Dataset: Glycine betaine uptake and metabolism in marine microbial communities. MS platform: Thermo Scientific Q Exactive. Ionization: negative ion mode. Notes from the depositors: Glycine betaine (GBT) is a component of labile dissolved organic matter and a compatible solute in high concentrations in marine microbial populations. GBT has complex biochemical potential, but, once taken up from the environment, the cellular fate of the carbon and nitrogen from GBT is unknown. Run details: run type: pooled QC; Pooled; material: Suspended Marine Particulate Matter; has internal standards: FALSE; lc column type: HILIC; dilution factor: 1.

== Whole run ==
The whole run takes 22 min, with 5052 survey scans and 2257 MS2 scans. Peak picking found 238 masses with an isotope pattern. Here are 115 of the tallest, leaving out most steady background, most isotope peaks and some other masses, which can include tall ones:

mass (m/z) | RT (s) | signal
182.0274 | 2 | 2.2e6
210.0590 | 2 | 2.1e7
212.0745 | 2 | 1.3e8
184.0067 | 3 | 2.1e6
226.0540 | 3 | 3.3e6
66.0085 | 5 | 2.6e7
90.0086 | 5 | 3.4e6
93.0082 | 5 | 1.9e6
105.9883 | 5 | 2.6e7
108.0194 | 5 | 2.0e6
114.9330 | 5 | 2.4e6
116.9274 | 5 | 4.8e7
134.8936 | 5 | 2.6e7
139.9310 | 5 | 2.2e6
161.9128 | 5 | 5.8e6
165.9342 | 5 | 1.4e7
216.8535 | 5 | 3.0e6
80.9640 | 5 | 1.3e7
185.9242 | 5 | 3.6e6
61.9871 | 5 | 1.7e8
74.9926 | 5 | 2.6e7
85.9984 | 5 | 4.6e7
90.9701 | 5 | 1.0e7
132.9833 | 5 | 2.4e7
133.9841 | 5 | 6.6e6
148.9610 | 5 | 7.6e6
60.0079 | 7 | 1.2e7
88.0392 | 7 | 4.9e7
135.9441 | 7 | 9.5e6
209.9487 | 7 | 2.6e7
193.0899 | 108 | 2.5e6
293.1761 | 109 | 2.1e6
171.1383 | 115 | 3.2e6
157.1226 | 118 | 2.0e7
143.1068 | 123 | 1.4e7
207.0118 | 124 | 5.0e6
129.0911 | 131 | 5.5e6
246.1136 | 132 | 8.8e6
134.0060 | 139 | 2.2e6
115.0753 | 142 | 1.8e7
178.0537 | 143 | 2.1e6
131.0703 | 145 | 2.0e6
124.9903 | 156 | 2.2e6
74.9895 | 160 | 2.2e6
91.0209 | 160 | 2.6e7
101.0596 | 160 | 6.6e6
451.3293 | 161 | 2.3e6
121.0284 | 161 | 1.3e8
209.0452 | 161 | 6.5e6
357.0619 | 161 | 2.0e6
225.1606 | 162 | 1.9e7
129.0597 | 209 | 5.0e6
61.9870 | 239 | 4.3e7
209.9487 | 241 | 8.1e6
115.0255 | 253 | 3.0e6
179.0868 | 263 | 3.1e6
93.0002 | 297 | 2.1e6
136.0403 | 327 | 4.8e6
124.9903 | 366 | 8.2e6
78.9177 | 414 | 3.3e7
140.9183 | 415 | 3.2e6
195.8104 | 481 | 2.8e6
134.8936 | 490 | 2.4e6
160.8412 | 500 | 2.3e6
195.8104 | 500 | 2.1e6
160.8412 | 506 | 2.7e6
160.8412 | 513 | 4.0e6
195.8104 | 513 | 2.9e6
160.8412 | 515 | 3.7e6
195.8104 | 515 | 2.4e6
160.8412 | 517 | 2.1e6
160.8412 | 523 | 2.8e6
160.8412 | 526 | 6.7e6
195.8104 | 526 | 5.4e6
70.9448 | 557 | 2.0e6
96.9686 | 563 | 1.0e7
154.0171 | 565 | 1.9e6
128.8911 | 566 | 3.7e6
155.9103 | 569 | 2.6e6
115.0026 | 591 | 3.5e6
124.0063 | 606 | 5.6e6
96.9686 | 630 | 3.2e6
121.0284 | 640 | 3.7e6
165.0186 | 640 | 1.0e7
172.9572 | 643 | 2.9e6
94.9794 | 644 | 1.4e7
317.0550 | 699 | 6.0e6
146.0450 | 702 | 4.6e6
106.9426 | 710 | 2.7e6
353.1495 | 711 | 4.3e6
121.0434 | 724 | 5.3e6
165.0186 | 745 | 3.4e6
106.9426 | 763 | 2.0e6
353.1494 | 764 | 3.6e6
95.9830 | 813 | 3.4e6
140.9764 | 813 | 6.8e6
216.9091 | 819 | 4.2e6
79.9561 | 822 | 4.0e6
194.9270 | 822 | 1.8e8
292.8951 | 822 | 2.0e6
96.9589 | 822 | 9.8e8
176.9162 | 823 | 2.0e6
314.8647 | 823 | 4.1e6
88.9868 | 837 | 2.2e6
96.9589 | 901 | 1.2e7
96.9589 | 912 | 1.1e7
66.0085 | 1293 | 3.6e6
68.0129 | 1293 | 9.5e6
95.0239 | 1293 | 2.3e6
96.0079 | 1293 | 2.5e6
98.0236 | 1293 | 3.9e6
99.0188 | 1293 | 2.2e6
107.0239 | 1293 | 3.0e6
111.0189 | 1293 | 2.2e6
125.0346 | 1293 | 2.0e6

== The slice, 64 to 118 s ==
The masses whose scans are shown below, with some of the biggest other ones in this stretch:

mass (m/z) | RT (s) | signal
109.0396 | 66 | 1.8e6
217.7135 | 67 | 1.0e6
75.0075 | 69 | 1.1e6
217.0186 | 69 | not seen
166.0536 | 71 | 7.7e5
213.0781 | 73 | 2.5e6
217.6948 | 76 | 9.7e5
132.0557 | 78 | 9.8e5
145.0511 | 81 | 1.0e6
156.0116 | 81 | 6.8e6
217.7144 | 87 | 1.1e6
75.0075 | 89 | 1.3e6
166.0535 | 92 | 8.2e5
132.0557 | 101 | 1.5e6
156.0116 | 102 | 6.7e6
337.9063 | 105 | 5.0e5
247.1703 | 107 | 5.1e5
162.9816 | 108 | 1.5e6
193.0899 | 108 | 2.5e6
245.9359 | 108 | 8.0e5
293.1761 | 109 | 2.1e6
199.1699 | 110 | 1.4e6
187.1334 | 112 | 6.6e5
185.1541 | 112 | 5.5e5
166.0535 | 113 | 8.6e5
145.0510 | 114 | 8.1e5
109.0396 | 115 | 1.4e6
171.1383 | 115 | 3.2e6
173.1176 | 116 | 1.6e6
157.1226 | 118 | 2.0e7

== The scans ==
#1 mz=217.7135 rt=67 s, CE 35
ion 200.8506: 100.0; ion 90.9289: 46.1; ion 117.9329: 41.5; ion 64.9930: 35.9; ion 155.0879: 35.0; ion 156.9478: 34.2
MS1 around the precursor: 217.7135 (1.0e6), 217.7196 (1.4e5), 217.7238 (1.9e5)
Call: Reads as inorganic or metal-containing ion. (p = 0.65)

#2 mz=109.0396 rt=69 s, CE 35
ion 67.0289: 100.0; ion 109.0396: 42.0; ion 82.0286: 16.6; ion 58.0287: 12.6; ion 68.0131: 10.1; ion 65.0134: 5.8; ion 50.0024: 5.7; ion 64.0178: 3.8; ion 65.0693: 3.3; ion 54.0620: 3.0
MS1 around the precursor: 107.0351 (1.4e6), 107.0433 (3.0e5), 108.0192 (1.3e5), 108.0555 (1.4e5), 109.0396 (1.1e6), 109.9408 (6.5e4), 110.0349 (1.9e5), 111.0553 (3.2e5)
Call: Losses from the precursor: HCN to 82.0286, C2H2O to 67.0289.

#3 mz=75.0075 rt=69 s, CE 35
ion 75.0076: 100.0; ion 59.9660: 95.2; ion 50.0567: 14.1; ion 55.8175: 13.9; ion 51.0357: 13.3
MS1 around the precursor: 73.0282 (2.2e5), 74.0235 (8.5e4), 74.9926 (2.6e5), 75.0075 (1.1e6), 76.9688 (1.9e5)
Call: Reads as inorganic or metal-containing ion. (p = 0.80)

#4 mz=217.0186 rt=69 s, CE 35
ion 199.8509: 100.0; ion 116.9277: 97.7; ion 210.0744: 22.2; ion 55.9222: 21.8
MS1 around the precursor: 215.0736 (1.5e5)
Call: Reads as inorganic or metal-containing ion. (p = 0.65)

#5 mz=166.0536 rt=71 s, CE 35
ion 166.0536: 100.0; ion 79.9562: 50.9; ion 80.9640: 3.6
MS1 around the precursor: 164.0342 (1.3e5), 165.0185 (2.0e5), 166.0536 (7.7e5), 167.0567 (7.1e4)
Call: Ranked ion formulas (unconfirmed): C5H12NO3S- 0.77. If right, neutral C5H13NO3S, [M-H]-.

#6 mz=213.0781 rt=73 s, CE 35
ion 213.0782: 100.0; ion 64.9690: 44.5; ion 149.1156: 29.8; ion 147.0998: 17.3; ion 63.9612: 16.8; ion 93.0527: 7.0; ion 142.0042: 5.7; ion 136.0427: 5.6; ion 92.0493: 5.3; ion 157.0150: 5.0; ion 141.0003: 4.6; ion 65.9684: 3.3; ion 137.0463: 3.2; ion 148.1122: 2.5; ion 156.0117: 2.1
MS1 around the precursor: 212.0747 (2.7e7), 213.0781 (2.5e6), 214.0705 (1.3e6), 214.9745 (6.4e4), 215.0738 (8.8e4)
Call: Losses from the precursor: C4H8 to 157.0150.

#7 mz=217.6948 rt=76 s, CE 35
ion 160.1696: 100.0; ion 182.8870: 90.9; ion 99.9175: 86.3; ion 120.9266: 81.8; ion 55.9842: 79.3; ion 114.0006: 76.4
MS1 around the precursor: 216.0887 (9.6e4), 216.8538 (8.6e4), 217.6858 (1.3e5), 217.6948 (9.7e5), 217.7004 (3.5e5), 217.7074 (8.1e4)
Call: Reads as inorganic or metal-containing ion. (p = 0.65)

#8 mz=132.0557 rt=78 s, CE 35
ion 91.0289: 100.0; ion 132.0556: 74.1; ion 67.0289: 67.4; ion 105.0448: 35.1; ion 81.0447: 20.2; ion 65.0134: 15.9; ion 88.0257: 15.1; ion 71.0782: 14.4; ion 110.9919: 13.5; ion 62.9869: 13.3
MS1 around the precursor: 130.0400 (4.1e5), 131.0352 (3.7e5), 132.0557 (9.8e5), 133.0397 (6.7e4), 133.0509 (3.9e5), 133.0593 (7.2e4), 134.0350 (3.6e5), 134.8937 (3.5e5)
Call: Ranked ion formulas (unconfirmed): C7H6N3- 0.79. If right, neutral C7H7N3, [M-H]-. If C7H6N3-: assigned product ions: 105.0448 C6H5N2-, 91.0289 C5H3N2-, 67.0289 C3H3N2-, 65.0134 C3HN2-. Losses from the precursor: HCN to 105.0448.

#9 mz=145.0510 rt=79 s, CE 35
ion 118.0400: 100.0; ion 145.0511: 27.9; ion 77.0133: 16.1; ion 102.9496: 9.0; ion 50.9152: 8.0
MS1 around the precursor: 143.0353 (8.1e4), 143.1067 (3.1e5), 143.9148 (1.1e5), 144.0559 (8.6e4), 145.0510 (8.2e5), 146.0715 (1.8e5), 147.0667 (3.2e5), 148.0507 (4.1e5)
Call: C7H5N4-; most likely C7H6N4 as [M-H]-. No structure assigned. (p = 0.90).
Annotated peaks:
- 145.0511 = C7H5N4- (precursor)
- 118.0400 = C6H4N3-
- 77.0133 = C4HN2-

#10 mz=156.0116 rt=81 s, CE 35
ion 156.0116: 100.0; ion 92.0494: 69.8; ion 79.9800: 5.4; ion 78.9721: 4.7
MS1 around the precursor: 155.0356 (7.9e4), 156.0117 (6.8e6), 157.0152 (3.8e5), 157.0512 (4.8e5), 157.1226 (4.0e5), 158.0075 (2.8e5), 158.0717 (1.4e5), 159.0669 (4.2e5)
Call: Formula only (level 4): C6H7NO2S, [M-H]-.
Annotated peaks:
- 156.0116 = C6H6NO2S- (precursor)
- 92.0494 = C6H6N-

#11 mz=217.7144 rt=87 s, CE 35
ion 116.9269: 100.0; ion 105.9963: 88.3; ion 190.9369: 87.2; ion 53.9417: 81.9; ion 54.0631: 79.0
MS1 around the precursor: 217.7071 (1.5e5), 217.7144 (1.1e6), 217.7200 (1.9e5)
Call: Reads as inorganic or metal-containing ion. (p = 0.65)

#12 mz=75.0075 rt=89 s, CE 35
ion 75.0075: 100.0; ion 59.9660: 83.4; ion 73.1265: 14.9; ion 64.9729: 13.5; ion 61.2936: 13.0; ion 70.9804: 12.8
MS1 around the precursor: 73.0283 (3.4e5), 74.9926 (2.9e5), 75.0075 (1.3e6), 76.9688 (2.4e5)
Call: Reads as inorganic or metal-containing ion. (p = 0.80)

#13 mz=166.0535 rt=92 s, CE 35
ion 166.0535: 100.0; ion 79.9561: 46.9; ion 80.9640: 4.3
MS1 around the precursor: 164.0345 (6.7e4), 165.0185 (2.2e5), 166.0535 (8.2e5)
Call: Ranked ion formulas (unconfirmed): C5H12NO3S- 0.84. If right, neutral C5H13NO3S, [M-H]-.

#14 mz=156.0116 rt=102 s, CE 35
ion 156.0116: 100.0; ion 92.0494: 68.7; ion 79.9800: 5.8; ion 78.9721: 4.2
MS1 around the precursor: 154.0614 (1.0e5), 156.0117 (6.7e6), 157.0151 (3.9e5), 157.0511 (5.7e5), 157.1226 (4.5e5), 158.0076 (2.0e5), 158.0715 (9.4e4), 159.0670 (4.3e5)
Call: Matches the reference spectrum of Benzenesulfonamide. Formula C6H7NO2S, ion [M-H]-, structure c1ccccc1S(=N)(=O)O.
Annotated peaks:
- 156.0116 = C6H6NO2S- (precursor)
- 92.0494 = C6H6N-

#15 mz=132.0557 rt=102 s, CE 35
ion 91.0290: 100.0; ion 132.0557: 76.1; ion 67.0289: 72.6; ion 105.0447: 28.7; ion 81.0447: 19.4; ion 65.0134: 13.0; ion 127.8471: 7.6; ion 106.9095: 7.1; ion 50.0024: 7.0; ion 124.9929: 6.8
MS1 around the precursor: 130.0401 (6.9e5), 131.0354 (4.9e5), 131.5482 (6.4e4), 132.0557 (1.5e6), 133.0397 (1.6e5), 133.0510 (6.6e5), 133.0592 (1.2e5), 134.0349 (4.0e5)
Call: Formula C7H7N3 ([M-H]-), rings plus double bonds: 6. No structure assigned.
Annotated peaks:
- 132.0557 = C7H6N3- (precursor)
- 105.0447 = C6H5N2-
- 91.0290 = C5H3N2-
- 67.0289 = C3H3N2-
- 65.0134 = C3HN2-
- 50.0024 = C3N-

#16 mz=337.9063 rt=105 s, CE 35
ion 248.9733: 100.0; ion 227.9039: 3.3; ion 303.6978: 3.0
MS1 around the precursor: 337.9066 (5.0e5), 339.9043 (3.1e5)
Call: Reads as inorganic or metal-containing ion. (p = 0.65)

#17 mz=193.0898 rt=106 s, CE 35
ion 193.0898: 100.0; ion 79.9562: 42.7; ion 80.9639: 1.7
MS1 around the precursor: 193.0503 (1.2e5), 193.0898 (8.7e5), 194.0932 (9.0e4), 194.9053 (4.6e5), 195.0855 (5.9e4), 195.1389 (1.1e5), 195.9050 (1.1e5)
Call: Ranked ion formulas (unconfirmed): C8H17O3S- 0.30.

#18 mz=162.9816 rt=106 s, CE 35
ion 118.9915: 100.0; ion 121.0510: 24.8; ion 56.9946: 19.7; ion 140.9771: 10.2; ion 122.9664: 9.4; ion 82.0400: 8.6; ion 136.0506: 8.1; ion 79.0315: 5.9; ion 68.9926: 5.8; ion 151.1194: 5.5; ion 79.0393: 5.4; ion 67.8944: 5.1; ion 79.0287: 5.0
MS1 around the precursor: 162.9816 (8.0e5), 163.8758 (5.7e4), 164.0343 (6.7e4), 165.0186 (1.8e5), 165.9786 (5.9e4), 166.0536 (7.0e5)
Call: [M-H]- of C3HF5O2, probably PFPrA, O=C(O)C(F)(F)C(F)(F)F. (p = 0.77).
Annotated peaks:
- 118.9915 = C2F5-
- 56.9946 = F3-
Structure candidates for C3HF5O2 [M-H]-, most likely first:
- 0.77 PFPrA, O=C(O)C(F)(F)C(F)(F)F
- 0.23 not listed

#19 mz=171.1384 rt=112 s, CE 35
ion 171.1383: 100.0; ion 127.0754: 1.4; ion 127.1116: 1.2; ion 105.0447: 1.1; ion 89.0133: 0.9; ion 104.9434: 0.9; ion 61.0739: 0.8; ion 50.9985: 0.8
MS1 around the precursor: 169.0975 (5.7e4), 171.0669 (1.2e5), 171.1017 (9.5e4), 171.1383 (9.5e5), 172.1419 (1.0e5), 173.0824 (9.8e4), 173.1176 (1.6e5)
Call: Ion formula probably C10H19O2-.

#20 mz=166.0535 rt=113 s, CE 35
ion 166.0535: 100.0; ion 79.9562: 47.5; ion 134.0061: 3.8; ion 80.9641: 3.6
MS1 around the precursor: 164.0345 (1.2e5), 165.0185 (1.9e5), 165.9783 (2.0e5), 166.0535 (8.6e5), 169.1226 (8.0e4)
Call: Ranked ion formulas (unconfirmed): C5H12NO3S- 0.73. If right, neutral C5H13NO3S, [M-H]-.

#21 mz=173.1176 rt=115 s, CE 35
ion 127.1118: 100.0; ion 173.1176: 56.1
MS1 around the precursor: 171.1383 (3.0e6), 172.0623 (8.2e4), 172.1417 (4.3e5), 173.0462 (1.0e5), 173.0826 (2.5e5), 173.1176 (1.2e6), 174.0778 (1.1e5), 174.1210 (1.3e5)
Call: The ion is C9H17O3-. (p = 1.00).
Annotated peaks:
- 173.1176 = C9H17O3- (precursor)
- 127.1118 = C8H15O-

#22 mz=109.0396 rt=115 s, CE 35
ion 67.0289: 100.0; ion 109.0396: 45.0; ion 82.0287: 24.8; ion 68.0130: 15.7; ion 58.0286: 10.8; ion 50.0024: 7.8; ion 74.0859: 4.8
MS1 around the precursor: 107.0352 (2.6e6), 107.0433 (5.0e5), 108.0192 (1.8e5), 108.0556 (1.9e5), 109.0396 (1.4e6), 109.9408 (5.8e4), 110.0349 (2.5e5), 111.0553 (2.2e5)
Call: Losses from the precursor: HCN to 82.0287, C2H2O to 67.0289.

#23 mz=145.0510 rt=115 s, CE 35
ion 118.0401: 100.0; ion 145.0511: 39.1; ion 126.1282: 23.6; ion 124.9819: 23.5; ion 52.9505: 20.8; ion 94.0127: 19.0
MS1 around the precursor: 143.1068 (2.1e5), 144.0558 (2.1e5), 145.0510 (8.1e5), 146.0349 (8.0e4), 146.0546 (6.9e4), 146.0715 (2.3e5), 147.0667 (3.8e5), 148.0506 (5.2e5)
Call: Ion formula probably C7H5N4-. (p = 0.58).
Annotated peaks:
- 145.0511 = C7H5N4- (precursor)
- 118.0401 = C6H4N3-

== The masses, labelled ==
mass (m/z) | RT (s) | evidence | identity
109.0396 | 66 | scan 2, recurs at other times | no label (perhaps background, or a peak's tail)
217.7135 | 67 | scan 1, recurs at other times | probably an inorganic or metal-containing ion (perhaps background, or a peak's tail)
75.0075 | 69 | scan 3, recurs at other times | probably an inorganic or metal-containing ion (perhaps background, or a peak's tail)
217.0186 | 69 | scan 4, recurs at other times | probably an inorganic or metal-containing ion (not in the survey scan, so doubtful) (perhaps background, or a peak's tail)
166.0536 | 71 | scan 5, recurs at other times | no label (perhaps background, or a peak's tail)
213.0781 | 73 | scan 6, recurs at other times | no label (perhaps background, or a peak's tail)
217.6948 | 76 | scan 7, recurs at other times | probably an inorganic or metal-containing ion (perhaps background, or a peak's tail)
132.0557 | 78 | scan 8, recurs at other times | no label (perhaps background, or a peak's tail)
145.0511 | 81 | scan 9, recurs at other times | probably C7H6N4 [M-H]- (perhaps background, or a peak's tail)
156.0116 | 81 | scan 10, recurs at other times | probably C6H7NO2S [M-H]- (perhaps background, or a peak's tail)
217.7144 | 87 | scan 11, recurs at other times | probably an inorganic or metal-containing ion (perhaps background, or a peak's tail)
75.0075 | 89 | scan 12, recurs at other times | probably an inorganic or metal-containing ion (perhaps background, or a peak's tail)
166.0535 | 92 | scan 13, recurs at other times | no label (perhaps background, or a peak's tail)
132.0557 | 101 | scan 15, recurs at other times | probably C7H7N3 [M-H]- (perhaps background, or a peak's tail)
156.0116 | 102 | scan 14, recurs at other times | putatively Benzenesulfonamide, C6H7NO2S [M-H]- (perhaps background, or a peak's tail)
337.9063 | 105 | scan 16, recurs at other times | probably an inorganic or metal-containing ion (perhaps background, or a peak's tail)
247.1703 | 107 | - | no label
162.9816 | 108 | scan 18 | likely PFPrA, C3HF5O2 [M-H]-
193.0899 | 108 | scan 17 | no label
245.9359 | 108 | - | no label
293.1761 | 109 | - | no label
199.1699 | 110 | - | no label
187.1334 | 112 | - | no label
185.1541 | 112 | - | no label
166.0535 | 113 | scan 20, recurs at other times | no label (perhaps background, or a peak's tail)
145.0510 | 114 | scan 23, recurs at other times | tentatively C7H5N4- (perhaps background, or a peak's tail)
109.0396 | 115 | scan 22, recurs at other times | no label (perhaps background, or a peak's tail)
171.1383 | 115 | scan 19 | tentatively C10H19O2-
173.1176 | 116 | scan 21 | C9H17O3-
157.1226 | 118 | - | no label